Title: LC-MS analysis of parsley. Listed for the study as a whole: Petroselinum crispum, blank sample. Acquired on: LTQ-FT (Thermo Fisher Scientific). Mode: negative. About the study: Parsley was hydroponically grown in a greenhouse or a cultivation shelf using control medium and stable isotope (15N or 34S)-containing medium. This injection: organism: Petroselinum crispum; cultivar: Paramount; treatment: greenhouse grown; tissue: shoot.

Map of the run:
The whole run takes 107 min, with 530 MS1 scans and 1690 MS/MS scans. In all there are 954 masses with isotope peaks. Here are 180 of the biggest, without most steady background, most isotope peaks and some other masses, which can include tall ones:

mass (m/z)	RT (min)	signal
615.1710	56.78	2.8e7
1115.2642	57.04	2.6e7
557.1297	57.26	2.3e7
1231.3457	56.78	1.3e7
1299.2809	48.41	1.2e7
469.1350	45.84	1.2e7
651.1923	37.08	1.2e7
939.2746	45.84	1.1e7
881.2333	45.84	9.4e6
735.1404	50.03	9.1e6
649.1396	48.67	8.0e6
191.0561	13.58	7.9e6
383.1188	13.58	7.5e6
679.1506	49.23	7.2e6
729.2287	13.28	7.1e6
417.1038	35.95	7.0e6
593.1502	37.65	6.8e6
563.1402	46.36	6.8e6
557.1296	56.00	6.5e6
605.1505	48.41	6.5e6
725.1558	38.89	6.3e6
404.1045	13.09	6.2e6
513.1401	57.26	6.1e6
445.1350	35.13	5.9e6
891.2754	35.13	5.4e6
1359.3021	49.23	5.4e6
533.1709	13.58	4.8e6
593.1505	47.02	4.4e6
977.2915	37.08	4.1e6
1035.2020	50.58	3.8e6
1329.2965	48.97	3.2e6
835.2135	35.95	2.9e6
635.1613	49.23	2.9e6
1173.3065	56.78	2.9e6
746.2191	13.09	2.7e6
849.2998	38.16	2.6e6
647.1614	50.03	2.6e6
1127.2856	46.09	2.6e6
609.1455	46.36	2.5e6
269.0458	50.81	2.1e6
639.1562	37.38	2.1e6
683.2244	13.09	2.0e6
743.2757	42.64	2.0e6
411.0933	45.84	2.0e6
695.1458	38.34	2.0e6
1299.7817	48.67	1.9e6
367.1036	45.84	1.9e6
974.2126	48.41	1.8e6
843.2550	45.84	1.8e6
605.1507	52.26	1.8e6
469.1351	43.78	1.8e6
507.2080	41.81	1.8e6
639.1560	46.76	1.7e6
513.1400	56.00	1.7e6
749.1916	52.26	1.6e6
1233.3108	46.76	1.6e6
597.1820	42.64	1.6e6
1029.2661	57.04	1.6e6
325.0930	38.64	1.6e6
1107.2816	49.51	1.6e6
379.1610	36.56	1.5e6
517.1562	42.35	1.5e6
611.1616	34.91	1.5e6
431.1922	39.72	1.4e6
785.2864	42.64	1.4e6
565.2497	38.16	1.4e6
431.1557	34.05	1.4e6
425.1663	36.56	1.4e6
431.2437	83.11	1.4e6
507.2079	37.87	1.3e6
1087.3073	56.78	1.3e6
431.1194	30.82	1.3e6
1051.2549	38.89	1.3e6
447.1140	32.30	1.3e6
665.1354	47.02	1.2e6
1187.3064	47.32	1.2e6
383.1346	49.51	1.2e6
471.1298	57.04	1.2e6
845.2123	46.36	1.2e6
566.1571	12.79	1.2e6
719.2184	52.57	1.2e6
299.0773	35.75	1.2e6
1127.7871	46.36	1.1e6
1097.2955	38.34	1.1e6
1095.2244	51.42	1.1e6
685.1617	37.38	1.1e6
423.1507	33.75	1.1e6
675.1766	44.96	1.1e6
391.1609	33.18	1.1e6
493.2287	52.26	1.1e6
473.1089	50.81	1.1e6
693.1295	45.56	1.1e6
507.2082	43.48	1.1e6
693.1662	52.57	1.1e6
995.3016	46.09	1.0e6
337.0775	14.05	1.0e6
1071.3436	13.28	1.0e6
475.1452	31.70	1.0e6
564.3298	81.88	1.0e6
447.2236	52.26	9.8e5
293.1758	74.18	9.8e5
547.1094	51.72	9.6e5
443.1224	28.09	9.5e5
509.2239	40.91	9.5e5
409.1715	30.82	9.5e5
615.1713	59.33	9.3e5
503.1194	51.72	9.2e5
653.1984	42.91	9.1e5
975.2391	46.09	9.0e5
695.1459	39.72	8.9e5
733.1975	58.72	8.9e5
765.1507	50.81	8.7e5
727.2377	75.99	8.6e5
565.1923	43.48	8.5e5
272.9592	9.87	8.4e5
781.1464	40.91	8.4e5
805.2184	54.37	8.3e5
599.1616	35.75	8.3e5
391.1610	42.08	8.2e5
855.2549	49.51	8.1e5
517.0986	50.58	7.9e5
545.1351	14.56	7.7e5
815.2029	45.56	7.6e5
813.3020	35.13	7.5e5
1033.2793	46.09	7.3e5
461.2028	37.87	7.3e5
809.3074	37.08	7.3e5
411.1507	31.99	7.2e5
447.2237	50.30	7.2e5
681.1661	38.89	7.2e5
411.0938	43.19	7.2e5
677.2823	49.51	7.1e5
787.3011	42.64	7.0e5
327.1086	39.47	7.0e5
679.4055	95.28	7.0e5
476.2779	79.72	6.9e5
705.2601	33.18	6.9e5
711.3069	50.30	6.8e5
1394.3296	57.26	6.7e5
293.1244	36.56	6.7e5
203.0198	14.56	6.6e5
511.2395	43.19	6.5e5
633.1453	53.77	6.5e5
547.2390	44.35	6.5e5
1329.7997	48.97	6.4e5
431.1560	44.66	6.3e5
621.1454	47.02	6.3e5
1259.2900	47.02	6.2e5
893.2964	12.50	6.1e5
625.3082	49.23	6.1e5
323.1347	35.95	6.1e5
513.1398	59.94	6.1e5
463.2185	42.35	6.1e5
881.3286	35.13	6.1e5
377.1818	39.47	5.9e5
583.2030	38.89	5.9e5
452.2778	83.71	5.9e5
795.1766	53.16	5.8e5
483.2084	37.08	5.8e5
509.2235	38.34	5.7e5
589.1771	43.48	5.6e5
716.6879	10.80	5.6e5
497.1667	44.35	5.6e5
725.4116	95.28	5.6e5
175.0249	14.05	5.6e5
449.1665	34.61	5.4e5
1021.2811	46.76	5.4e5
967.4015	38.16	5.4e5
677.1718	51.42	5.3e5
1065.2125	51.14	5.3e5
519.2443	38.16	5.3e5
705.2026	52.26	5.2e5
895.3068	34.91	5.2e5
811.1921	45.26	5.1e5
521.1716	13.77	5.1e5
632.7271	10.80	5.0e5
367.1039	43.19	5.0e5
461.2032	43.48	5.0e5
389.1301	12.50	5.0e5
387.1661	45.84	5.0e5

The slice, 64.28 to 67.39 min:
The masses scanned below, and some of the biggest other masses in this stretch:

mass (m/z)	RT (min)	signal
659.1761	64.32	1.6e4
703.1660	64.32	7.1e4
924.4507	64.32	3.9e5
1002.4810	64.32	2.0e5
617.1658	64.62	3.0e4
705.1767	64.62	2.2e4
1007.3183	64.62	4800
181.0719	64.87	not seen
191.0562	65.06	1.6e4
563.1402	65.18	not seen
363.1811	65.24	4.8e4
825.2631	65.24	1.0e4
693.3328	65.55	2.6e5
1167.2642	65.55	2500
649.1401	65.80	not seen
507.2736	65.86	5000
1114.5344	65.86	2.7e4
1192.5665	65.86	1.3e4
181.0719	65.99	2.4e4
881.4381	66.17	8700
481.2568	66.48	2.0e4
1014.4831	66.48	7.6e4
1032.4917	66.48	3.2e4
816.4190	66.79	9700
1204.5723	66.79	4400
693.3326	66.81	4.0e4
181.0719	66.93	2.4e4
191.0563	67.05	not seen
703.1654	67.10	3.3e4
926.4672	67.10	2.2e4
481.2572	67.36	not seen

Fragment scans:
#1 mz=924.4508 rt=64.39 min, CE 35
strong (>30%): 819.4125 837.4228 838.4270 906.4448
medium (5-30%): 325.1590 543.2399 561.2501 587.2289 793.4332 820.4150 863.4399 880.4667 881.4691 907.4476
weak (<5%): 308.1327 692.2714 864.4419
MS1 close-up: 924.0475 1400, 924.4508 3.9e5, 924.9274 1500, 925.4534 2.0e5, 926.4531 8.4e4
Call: Fragments: 906.4448 C49H60N7O10-, 819.4125 C46H55N6O8-, 325.1590 C24H21O-. Tentative composition C49H62N7O11-.

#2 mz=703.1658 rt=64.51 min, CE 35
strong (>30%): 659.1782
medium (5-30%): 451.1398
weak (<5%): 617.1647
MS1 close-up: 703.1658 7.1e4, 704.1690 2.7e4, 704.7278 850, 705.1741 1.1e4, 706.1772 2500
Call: Neutral losses: CO2 to 659.1782. Formula candidates: C28H35N2O17S- 0.27.

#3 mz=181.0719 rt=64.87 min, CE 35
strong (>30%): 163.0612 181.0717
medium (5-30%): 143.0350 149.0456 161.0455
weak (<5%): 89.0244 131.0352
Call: Neutral losses: H2O to 163.0612, CH4O to 149.0456. Fragments: 163.0612 C6H11O5-, 149.0456 C5H9O5-. [M-H]- of C6H14O6; probably Mannitol, OCC(O)C(O)C(O)C(O)CO or a near isomer. Class: Organooxygen compounds.

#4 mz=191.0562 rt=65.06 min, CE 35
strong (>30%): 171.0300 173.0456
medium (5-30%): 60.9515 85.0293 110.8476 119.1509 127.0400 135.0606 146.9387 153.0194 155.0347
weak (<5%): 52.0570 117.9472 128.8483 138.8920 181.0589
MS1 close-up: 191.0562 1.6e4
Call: Neutral losses: H2O to 173.0456, 2 H2O to 155.0347, CH2O2 + H2O to 127.0400. Tentative composition C7H11O6-. The call may need more than this one scan.
Structure candidates for C7H12O6 [M-H]-, most likely first:
- 0.49 Quinic acid, O=C(O)C1(O)CC(O)C(O)C(O)C1
- 0.03 bicyclo[3.1.1]heptane-1,2,3,4,5,6-hexol, OC1C(O)C2(O)CC(O)(C1O)C2O
- 0.03 1,2,3,4-tetrahydroxycyclohexane-1-carboxylic acid, O=C(O)C1(O)CCC(O)C(O)C1O
- 0.45 none of these

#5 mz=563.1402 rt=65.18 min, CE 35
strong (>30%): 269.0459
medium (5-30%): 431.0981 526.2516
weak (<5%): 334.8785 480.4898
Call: Fragments: 431.0981 C21H19O10-, 269.0459 C15H9O5-. Ion C26H27O14-, likely [M-H]- of C26H28O14; structure open.
Structure candidates for C26H28O14 [M-H]-, most likely first:
- 0.09 Apiin, O=c1cc(-c2ccc(O)cc2)oc2cc(OC3OC(CO)C(O)C(O)C3OC3OCC(O)(CO)C3O)cc(O)c12
- 0.03 O=c1cc(-c2ccc(OC3OC(CO)C(OC4OC(CO)C(O)C4O)C(O)C3O)cc2)oc2cc(O)cc(O)c12
- 0.03 O=c1cc(OC2OC(CO)C(O)C(O)C2OC2OCC(O)(CO)C2O)cc2oc(-c3ccc(O)cc3)cc(O)c1-2
- 0.85 none of these

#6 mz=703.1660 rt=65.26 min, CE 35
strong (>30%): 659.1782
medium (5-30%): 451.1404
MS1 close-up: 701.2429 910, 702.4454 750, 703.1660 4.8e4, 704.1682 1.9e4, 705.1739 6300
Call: Neutral losses: CO2 to 659.1782. Formula candidates: C36H31O15- 0.77; C28H35N2O17S- 0.22. Top candidate: [M-H]- of C36H32O15. If C36H31O15-: assigned product ions: 659.1782 C35H31O13-, 451.1404 C25H23O8-.

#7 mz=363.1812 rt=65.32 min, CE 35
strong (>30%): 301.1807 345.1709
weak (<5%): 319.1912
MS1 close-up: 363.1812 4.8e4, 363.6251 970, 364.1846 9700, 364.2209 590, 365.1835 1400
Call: Neutral losses: H2O to 345.1709. Assigned ions: 345.1709 C20H25O5-, 319.1912 C19H27O4-, 301.1807 C19H25O3-. Ion C20H27O6-, likely [M-H]- of C20H28O6; structure open.
Structure candidates for C20H28O6 [M-H]-, most likely first:
- 0.07 gibberellin A44 diacid, C=C1CC23CC1(O)CCC2C1(CO)CCCC(C)(C(=O)O)C1C3C(=O)O
- 0.04 C=C1CC23CC1(O)CCC2C1(C)CC(O)CC(C)(C(=O)O)C1C3C(=O)O
- 0.89 none of these

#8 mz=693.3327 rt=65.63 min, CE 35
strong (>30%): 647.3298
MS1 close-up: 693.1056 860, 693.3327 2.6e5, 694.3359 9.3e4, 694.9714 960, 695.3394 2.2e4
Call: Neutral losses: CH2O2 to 647.3298. Tentative composition C32H53O16-.

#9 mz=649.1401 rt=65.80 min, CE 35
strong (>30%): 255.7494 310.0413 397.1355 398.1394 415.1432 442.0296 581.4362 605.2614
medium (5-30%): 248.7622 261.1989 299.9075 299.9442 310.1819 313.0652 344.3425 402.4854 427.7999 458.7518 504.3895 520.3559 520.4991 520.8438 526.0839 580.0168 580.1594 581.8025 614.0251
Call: Tentative composition C29H29O17-. Much of the strong signal is not assigned to this ion.

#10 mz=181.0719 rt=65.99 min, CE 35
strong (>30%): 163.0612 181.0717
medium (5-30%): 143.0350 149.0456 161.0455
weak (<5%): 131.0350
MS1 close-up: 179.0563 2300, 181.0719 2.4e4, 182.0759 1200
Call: Neutral losses: H2O to 163.0612, CH4O to 149.0456. Peaks explained: 163.0612 C6H11O5-, 149.0456 C5H9O5-. [M-H]- of C6H14O6; probably Mannitol, OCC(O)C(O)C(O)C(O)CO or a near isomer.

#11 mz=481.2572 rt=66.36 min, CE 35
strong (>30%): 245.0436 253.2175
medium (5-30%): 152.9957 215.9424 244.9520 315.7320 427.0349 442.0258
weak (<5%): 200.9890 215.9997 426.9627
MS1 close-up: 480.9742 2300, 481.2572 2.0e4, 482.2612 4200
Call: Fragments: 253.2175 C16H29O2-, 245.0436 C6H14O8P-, 152.9957 C3H6O5P-. [M-H]- of LPG 16:1, C22H43O9P (rule-based lipid annotation).

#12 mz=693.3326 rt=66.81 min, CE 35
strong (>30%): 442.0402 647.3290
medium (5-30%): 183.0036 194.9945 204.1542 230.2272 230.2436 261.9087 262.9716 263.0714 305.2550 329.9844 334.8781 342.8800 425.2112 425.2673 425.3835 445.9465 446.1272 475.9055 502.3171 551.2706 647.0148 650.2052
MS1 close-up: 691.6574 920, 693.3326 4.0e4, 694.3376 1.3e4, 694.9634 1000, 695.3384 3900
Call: Neutral losses: CH2O2 to 647.3290. Assigned ions: 647.3290 C31H51O14-, 551.2706 C25H43O13-, 263.0714 C17H11O3-. Tentative composition C32H53O16-.

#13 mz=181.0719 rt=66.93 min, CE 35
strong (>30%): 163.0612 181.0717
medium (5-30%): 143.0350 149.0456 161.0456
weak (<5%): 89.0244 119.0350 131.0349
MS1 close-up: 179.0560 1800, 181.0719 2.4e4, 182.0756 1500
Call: Neutral losses: H2O to 163.0612, CH4O to 149.0456. Fragments: 163.0612 C6H11O5-, 149.0456 C5H9O5-, 131.0349 C5H7O4-, 119.0350 C4H7O4-, 89.0244 C3H5O3-. [M-H]- of C6H14O6; probably Mannitol, OCC(O)C(O)C(O)C(O)CO or a near isomer.

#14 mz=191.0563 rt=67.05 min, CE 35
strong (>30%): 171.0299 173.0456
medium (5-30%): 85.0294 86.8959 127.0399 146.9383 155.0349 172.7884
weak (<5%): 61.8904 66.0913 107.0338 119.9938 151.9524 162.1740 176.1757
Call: Neutral losses: H2O to 173.0456, 2 H2O to 155.0349. Formula candidates: C7H11O6- 0.92. Top candidate: [M-H]- of C7H12O6. If C7H11O6-: assigned product ions: 173.0456 C7H9O5-, 155.0349 C7H7O4-, 127.0399 C6H7O3-, 85.0294 C4H5O2-.

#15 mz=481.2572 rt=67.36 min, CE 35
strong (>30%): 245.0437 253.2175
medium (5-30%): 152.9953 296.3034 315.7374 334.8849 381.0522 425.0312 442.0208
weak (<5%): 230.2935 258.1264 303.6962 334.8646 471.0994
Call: Fragments: 253.2175 C16H29O2-, 245.0437 C6H14O8P-, 152.9953 C3H6O5P-. Lipid: LPG 16:1 (C22H43O9P, [M-H]-).

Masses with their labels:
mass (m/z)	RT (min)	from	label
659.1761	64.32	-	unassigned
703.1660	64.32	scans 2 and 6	unassigned
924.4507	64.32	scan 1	tentatively C49H62N7O11-
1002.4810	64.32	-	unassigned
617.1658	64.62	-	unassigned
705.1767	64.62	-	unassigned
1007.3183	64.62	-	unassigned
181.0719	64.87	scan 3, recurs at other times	likely Mannitol or an isomer, C6H14O6 [M-H]- (not in the survey scan, so doubtful) (perhaps background, or a peak's tail)
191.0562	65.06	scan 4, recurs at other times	tentatively C7H11O6- (perhaps background, or a peak's tail)
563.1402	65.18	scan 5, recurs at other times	probably C26H28O14 [M-H]- (not in the survey scan, so doubtful) (perhaps background, or a peak's tail)
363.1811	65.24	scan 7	probably C20H28O6 [M-H]-
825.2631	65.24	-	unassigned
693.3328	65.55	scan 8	tentatively C32H53O16-
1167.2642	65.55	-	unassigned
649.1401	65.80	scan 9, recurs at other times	tentatively C29H29O17- (the spectrum may be mixed) (not in the survey scan, so doubtful) (perhaps background, or a peak's tail)
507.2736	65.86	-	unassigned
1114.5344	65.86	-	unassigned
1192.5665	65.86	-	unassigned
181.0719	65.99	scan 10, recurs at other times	likely Mannitol or an isomer, C6H14O6 [M-H]- (perhaps background, or a peak's tail)
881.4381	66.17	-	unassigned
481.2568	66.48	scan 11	LPG 16:1, C22H43O9P [M-H]-
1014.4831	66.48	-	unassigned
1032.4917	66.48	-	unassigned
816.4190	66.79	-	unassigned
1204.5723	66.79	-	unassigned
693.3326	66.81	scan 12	tentatively C32H53O16-
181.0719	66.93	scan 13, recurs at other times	likely Mannitol or an isomer, C6H14O6 [M-H]- (perhaps background, or a peak's tail)
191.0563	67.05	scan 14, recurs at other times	unassigned (perhaps background, or a peak's tail)
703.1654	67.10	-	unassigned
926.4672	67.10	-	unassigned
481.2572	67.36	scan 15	LPG 16:1, C22H43O9P [M-H]- (not in the survey scan, so doubtful)